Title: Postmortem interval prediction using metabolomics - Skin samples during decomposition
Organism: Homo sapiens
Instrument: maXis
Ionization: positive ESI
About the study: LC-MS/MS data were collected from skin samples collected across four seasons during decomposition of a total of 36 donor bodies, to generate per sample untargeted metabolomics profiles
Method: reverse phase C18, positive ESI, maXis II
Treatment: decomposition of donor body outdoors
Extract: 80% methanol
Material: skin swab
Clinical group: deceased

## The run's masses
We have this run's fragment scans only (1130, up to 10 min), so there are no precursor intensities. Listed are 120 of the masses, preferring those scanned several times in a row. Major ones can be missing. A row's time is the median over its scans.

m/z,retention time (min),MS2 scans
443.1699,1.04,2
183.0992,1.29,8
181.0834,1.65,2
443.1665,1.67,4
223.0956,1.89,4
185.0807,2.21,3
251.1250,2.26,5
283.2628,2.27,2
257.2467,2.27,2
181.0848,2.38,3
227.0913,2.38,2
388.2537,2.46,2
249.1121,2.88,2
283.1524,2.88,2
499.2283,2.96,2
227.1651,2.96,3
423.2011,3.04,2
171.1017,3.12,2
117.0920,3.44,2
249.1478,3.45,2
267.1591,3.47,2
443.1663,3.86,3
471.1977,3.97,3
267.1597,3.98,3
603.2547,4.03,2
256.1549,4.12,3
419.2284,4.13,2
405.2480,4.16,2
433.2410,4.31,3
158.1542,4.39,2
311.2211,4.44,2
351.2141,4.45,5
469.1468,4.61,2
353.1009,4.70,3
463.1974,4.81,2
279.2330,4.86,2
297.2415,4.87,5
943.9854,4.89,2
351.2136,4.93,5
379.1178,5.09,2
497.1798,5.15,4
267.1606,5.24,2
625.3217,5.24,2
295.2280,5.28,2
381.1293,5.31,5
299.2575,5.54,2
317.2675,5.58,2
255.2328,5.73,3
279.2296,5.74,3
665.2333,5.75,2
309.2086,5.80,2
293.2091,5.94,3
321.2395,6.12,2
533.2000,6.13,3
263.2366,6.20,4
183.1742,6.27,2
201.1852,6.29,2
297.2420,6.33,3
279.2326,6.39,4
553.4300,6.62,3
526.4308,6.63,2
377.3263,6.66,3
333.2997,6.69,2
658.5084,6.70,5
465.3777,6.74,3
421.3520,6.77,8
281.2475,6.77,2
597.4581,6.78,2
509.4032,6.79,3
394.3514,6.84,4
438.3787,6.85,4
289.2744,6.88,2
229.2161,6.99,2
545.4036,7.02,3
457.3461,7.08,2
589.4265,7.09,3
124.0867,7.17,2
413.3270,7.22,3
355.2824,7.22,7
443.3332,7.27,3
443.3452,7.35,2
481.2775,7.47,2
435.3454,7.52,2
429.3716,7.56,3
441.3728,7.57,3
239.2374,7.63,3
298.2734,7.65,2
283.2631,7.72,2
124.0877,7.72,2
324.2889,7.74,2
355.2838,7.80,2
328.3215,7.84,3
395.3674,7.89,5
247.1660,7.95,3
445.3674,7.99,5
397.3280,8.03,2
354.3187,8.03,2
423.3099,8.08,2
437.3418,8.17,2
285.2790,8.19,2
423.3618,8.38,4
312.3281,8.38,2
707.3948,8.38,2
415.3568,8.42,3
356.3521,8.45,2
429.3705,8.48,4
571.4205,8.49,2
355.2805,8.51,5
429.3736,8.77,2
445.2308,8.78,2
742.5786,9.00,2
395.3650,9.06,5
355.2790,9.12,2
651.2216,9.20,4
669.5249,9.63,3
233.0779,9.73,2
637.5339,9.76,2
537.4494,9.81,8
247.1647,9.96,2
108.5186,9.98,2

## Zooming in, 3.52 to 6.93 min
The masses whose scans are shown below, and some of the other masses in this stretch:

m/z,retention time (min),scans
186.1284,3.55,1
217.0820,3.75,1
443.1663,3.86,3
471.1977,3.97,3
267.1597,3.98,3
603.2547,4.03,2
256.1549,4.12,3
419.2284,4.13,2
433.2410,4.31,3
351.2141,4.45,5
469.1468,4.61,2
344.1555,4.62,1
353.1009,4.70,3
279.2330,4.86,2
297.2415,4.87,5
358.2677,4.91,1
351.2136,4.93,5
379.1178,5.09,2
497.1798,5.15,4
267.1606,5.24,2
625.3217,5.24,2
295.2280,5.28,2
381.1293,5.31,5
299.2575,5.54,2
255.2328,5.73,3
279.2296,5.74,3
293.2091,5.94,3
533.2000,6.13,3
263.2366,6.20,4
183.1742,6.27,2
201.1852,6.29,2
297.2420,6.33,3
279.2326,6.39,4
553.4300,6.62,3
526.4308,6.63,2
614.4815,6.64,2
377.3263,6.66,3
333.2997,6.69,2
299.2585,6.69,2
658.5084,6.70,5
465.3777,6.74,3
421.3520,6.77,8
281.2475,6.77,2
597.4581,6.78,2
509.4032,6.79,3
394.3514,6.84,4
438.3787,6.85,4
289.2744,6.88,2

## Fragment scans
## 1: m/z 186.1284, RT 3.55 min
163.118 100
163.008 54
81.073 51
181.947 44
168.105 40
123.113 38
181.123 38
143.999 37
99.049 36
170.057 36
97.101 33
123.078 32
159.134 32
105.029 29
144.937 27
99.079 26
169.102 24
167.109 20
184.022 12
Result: Precursor loses NH3 to 169.102.

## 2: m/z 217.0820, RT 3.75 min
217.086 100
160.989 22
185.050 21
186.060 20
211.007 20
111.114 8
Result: Tentative composition C11H14NaO3+. Another ion of the same compound would help confirm this.

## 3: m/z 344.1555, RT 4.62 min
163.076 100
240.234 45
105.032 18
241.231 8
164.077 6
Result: Tentative composition C20H23O5+. What was isolated is the M+1 isotope of that ion. Estimated probability 0.53.

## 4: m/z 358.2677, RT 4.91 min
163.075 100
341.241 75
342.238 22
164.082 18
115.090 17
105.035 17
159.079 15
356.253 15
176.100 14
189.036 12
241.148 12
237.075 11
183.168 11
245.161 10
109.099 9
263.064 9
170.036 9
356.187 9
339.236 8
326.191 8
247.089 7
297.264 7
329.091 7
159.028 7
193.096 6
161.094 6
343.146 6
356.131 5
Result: Precursor loses NH3 to 341.241. Candidate ion formulas, none certain: C18H36N3O4+, score 0.84. The first would be C18H35N3O4 as [M+H]+. Assuming C18H36N3O4+: peaks explained: 342.238 C17H32N3O4+, 341.241 C18H33N2O4+, 193.096 C10H13N2O2+, 164.082 C8H10N3O+, 163.075 C10H11O2+, 105.035 C7H5O+.

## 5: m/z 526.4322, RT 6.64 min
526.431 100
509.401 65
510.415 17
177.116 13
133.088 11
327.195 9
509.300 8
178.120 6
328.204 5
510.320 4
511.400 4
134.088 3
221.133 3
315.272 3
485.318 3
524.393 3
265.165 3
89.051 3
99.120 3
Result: Likely formula C27H56O8 ([M+NH4]+, ion C27H60NO8+). This scan alone may not settle the call. Estimated probability 0.82.
Fragment ions:
265.165 C12H25O6+
509.401 C27H57O8+ (NH3 lost)
526.431 C27H60NO8+ (precursor)
Chance of each structure for C27H56O8 [M+NH4]+:
CCCCCCCCCCCCCOCCOCCOCCOCCOCCOCCOCCO (0.18)
CC(C)CCCCCCCCCCOCCOCCOCCOCCOCCOCCOCCO (0.13)
none of these (0.69)

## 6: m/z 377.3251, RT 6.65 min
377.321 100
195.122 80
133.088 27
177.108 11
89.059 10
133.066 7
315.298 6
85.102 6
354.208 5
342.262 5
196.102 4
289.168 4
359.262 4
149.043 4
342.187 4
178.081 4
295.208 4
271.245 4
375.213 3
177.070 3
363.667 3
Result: Small ions: 89.059 C4H9O2+, 85.102 C6H13+. Candidate ion formulas, none certain: C21H45O5+, score 0.39.

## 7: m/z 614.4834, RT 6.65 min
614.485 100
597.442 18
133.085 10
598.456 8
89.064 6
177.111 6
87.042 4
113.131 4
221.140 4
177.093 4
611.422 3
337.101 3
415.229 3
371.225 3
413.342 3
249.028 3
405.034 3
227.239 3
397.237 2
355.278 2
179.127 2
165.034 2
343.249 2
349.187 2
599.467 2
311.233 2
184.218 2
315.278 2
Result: Tentative composition C31H68NO10+.

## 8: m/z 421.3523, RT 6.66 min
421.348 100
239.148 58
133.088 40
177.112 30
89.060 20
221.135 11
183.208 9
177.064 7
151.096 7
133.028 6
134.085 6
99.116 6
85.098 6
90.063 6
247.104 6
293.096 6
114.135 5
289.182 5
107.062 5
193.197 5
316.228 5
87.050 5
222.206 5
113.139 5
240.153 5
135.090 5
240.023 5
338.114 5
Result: Likely formula C23H48O6 ([M+H]+, ion C23H49O6+). This scan alone may not settle the call. Estimated probability 0.83.
Fragment ions:
99.116 C7H15+
151.096 C6H15O4+
193.197 C14H25+
239.148 C10H23O6+

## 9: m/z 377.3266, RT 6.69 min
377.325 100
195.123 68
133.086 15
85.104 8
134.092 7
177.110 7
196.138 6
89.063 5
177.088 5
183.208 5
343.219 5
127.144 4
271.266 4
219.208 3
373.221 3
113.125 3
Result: Likely formula C21H44O5 ([M+H]+, ion C21H45O5+). This scan alone may not settle the call. Estimated probability 0.86.
Fragment ions:
195.123 C8H19O5+
271.266 C17H35O2+
377.325 C21H45O5+ (precursor)

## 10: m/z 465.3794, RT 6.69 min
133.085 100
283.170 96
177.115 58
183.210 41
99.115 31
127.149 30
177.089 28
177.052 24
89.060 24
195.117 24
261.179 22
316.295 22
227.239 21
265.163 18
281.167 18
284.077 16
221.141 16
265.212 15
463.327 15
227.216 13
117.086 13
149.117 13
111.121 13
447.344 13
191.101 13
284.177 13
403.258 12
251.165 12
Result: Tentative composition C25H53O7+. This scan alone may not settle the call.

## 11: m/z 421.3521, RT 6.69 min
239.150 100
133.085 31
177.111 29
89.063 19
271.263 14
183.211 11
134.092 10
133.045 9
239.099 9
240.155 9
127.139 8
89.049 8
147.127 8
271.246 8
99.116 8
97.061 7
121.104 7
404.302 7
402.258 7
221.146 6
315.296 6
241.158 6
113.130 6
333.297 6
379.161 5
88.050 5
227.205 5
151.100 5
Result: Small ions: 99.116 C7H15+. Candidate ion formulas, none certain: C23H49O6+, score 0.26.

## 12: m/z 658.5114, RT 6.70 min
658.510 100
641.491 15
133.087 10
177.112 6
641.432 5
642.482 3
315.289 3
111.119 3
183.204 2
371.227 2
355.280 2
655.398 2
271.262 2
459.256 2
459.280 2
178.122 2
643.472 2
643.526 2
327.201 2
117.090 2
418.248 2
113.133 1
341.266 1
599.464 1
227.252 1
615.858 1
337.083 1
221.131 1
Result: Likely formula C33H68O11 ([M+NH4]+, ion C33H72NO11+). Estimated probability 0.75.
Fragment ions:
113.133 C8H17+
117.090 C6H13O2+
133.087 C6H13O3+
177.112 C8H17O4+
178.122 C11H16NO+
221.131 C17H17+
271.262 C17H35O2+
315.289 C19H39O3+
327.201 C14H31O8+
341.266 C20H37O4+
371.227 C16H35O9+
459.280 C20H43O11+
641.491 C33H69O11+ (NH3 lost)
642.482 C32H68NO11+ (CH4 lost)
658.510 C33H72NO11+ (precursor)
Chance of each structure for C33H68O11 [M+NH4]+:
C13-Alcohol-10-ethoxylate, CCCCCCCCCCCCCOCCOCCOCCOCCOCCOCCOCCOCCOCCOCCO (0.38)
none of these (0.62)

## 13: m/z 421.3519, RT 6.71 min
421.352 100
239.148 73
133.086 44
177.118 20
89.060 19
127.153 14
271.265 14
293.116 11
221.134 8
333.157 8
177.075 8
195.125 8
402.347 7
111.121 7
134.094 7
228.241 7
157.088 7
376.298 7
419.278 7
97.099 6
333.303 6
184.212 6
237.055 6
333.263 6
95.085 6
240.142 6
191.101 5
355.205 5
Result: Likely formula C23H48O6 ([M+H]+, ion C23H49O6+). This scan alone may not settle the call. Estimated probability 0.76.
Fragment ions:
95.085 C7H11+
177.075 C7H13O5+
195.125 C8H19O5+
239.148 C10H23O6+
271.265 C17H35O2+
333.263 C18H37O5+ (C5H12O lost)
333.303 C19H41O4+ (C4H8O2 lost)
421.352 C23H49O6+ (precursor)
Chance of each structure for C23H48O6 [M+H]+:
2-[2-[2-[2-(2-tridecoxyethoxy)ethoxy]ethoxy]ethoxy]ethanol, CCCCCCCCCCCCCOCCOCCOCCOCCOCCO (0.27)
CCCCCCCOCCOCCOCCOCCOCCOCCCCCC (0.07)
CCCCCCCCOCCOCCOCCOCCOCCOCCCCC (0.07)
CCC(CCCCCCOCCOCCOCCOCCOCCO)CC(C)C (0.03)
none of these (0.56)

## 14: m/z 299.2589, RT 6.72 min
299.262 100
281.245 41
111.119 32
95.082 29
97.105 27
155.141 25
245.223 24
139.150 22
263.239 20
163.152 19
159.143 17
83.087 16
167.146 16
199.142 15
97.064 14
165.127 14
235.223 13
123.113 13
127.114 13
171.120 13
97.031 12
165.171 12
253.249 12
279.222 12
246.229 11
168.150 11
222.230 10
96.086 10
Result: Precursor loses 2 H2O to 263.239. Small ions: 83.087 C6H11+.

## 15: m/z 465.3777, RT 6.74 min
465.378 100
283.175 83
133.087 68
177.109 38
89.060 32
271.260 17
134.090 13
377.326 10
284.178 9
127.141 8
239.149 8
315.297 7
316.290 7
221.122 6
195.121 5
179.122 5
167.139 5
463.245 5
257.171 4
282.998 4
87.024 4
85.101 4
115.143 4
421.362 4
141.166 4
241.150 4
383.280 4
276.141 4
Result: Likely formula C25H52O7 ([M+H]+, ion C25H53O7+). This scan alone may not settle the call. Estimated probability 0.72.
Fragment ions:
85.101 C6H13+
195.121 C8H19O5+
239.149 C10H23O6+
283.175 C12H27O7+
377.326 C21H45O5+ (C4H8O2 lost)
465.378 C25H53O7+ (precursor)
Chance of each structure for C25H52O7 [M+H]+:
CCCCCCCCCCCCCOCCOCCOCCOCCOCCOCCO (0.28)
CC(C)CCCCCCCCCCOCCOCCOCCOCCOCCOCCO (0.08)
CCCCCCCC(CCCCC)OCCOCCOCCOCCOCCOCCO (0.06)
CCCCCCCCC(CCCC)OCCOCCOCCOCCOCCOCCO (0.04)
CCCCCCC(CCCCC)COCCOCCOCCOCCOCCOCCO (0.03)
none of these (0.51)

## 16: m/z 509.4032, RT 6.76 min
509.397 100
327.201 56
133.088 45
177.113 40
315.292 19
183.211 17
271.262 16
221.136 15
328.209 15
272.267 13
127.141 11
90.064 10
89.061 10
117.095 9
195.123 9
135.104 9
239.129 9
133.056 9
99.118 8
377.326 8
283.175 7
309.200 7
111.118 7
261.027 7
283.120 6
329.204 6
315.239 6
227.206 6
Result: Small ions: 111.118 C8H15+, 99.118 C7H15+, 89.061 C4H9O2+.

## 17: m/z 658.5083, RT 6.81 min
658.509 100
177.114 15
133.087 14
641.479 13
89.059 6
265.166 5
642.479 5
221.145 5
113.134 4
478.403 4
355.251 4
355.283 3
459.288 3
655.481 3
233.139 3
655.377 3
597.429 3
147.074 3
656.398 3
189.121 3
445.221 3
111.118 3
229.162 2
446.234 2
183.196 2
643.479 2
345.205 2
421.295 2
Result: Tentative composition C33H72NO11+. Estimated probability 0.58.
Fragment ions:
89.059 C4H9O2+
111.118 C8H15+
133.087 C6H13O3+
233.139 C11H21O5+
265.166 C12H25O6+
345.205 C21H29O4+
355.283 C21H39O4+
641.479 C33H69O11+ (NH3 lost)
642.479 C32H68NO11+ (CH4 lost)
658.509 C33H72NO11+ (precursor)

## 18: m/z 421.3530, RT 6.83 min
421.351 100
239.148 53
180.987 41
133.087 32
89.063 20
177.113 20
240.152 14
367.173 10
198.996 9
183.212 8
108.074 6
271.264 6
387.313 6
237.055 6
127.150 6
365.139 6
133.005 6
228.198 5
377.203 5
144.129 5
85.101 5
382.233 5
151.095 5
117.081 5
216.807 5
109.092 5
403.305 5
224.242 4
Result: Tentative composition C23H49O6+.

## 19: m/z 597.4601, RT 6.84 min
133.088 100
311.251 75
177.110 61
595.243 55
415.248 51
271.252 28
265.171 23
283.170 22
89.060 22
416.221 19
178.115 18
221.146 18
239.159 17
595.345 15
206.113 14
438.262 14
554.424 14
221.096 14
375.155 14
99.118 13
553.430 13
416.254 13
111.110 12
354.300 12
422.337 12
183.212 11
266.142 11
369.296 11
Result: Tentative composition C31H65O10+. This scan alone may not settle the call. Some main peaks are unassigned, so the spectrum may be mixed.

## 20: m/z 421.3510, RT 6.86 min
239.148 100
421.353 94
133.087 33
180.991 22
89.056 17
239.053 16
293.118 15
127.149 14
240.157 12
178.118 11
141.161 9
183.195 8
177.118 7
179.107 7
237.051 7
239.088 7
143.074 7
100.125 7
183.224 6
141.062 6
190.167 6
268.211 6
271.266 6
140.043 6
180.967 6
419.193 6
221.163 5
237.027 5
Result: Tentative composition C23H49O6+. Estimated probability 0.57.
Fragment ions:
127.149 C9H19+
179.107 C11H15O2+
239.148 C10H23O6+
271.266 C17H35O2+
421.353 C23H49O6+ (precursor)
Chance of each structure for C23H48O6 [M+H]+:
CC(C)CC(C)CCCC(C)CCOCCOCCOCCOCCOCCO (0.15)
CCCCCCCOCCOCCOCCOCCOCCOCCCCCC (0.07)
CCC(CCCCCCOCCOCCOCCOCCOCCO)CC(C)C (0.05)
CCCCCCCCOCCOCCOCCOCCOCCOCCCCC (0.05)
CCCCCCCCCC(CCC)OCCOCCOCCOCCOCCO (0.04)
none of these (0.64)

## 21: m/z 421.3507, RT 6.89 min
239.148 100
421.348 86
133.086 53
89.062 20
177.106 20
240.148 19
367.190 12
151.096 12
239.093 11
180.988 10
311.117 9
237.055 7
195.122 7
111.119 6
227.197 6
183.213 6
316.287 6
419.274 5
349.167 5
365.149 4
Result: Likely formula C23H48O6 ([M+H]+, ion C23H49O6+). This scan alone may not settle the call. Estimated probability 0.90.
Fragment ions:
151.096 C6H15O4+
195.122 C8H19O5+
239.148 C10H23O6+
421.348 C23H49O6+ (precursor)
Chance of each structure for C23H48O6 [M+H]+:
2-[2-[2-[2-(2-tridecoxyethoxy)ethoxy]ethoxy]ethoxy]ethanol, CCCCCCCCCCCCCOCCOCCOCCOCCOCCO (0.31)
CC(C)CCCCCCCCCCOCCOCCOCCOCCOCCO (0.03)
CCCCCCCCC(CCCC)OCCOCCOCCOCCOCCO (0.03)
CCCCCCCOCCOCCOCCOCCOCCOCCCCCC (0.03)
none of these (0.60)

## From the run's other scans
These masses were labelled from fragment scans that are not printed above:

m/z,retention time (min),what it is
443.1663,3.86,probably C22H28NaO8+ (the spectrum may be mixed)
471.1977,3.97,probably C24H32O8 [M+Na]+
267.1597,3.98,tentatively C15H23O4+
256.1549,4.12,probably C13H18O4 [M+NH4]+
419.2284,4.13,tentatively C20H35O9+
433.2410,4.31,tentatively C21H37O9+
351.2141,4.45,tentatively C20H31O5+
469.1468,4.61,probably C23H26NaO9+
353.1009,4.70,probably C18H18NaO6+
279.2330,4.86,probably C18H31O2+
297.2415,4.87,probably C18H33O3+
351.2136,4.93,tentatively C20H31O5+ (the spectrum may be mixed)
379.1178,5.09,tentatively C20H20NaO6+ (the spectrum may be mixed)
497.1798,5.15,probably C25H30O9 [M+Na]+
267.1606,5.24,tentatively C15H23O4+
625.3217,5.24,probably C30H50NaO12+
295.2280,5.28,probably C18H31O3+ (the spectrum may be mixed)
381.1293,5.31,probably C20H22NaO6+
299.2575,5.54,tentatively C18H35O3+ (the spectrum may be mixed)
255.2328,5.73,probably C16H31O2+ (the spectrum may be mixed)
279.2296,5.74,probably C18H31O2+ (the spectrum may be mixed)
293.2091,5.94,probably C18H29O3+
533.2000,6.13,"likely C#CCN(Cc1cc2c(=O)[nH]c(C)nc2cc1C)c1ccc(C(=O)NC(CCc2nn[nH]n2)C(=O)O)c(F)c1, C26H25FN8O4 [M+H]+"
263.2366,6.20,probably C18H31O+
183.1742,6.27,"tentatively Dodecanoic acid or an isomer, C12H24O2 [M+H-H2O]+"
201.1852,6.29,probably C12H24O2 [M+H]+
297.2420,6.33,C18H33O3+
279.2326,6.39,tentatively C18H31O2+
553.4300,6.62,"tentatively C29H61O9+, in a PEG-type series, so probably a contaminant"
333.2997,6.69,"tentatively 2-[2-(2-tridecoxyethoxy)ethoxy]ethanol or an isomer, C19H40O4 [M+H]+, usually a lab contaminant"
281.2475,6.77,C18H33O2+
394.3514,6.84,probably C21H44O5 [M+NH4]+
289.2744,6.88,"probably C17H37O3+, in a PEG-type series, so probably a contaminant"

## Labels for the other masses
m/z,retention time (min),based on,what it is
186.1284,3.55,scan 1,unlabelled
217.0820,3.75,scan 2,tentatively C11H14NaO3+
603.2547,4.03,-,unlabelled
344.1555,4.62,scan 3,perhaps an isotope peak of C20H23O5+
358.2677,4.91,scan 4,unlabelled
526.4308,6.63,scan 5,probably C27H56O8 [M+NH4]+
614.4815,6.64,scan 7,tentatively C31H68NO10+
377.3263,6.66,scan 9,"probably C21H44O5 [M+H]+, in a PEG-type series, so probably a contaminant"
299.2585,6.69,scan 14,unlabelled
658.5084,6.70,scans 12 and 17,probably C33H68O11 [M+NH4]+
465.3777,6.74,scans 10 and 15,"probably C25H52O7 [M+H]+, in a PEG-type series, so probably a contaminant"
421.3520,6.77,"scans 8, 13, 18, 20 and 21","probably C23H48O6 [M+H]+, in a PEG-type series, so probably a contaminant"
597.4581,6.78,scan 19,"tentatively C31H65O10+ (the spectrum may be mixed), in a PEG-type series, so probably a contaminant"
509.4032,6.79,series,"likely a PEG-type polymer or detergent, in a series with steps of C2H4O"
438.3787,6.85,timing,"probably [M+NH4]+ of the molecule that gives 421.3520 (C23H48O6), in a PEG-type series, so probably a contaminant"

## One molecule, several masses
- At 6.77 min, 2 masses probably come from one molecule, C23H48O6, in a PEG-type series, so probably a contaminant: 421.3520 [M+H]+ and 438.3787 [M+NH4]+.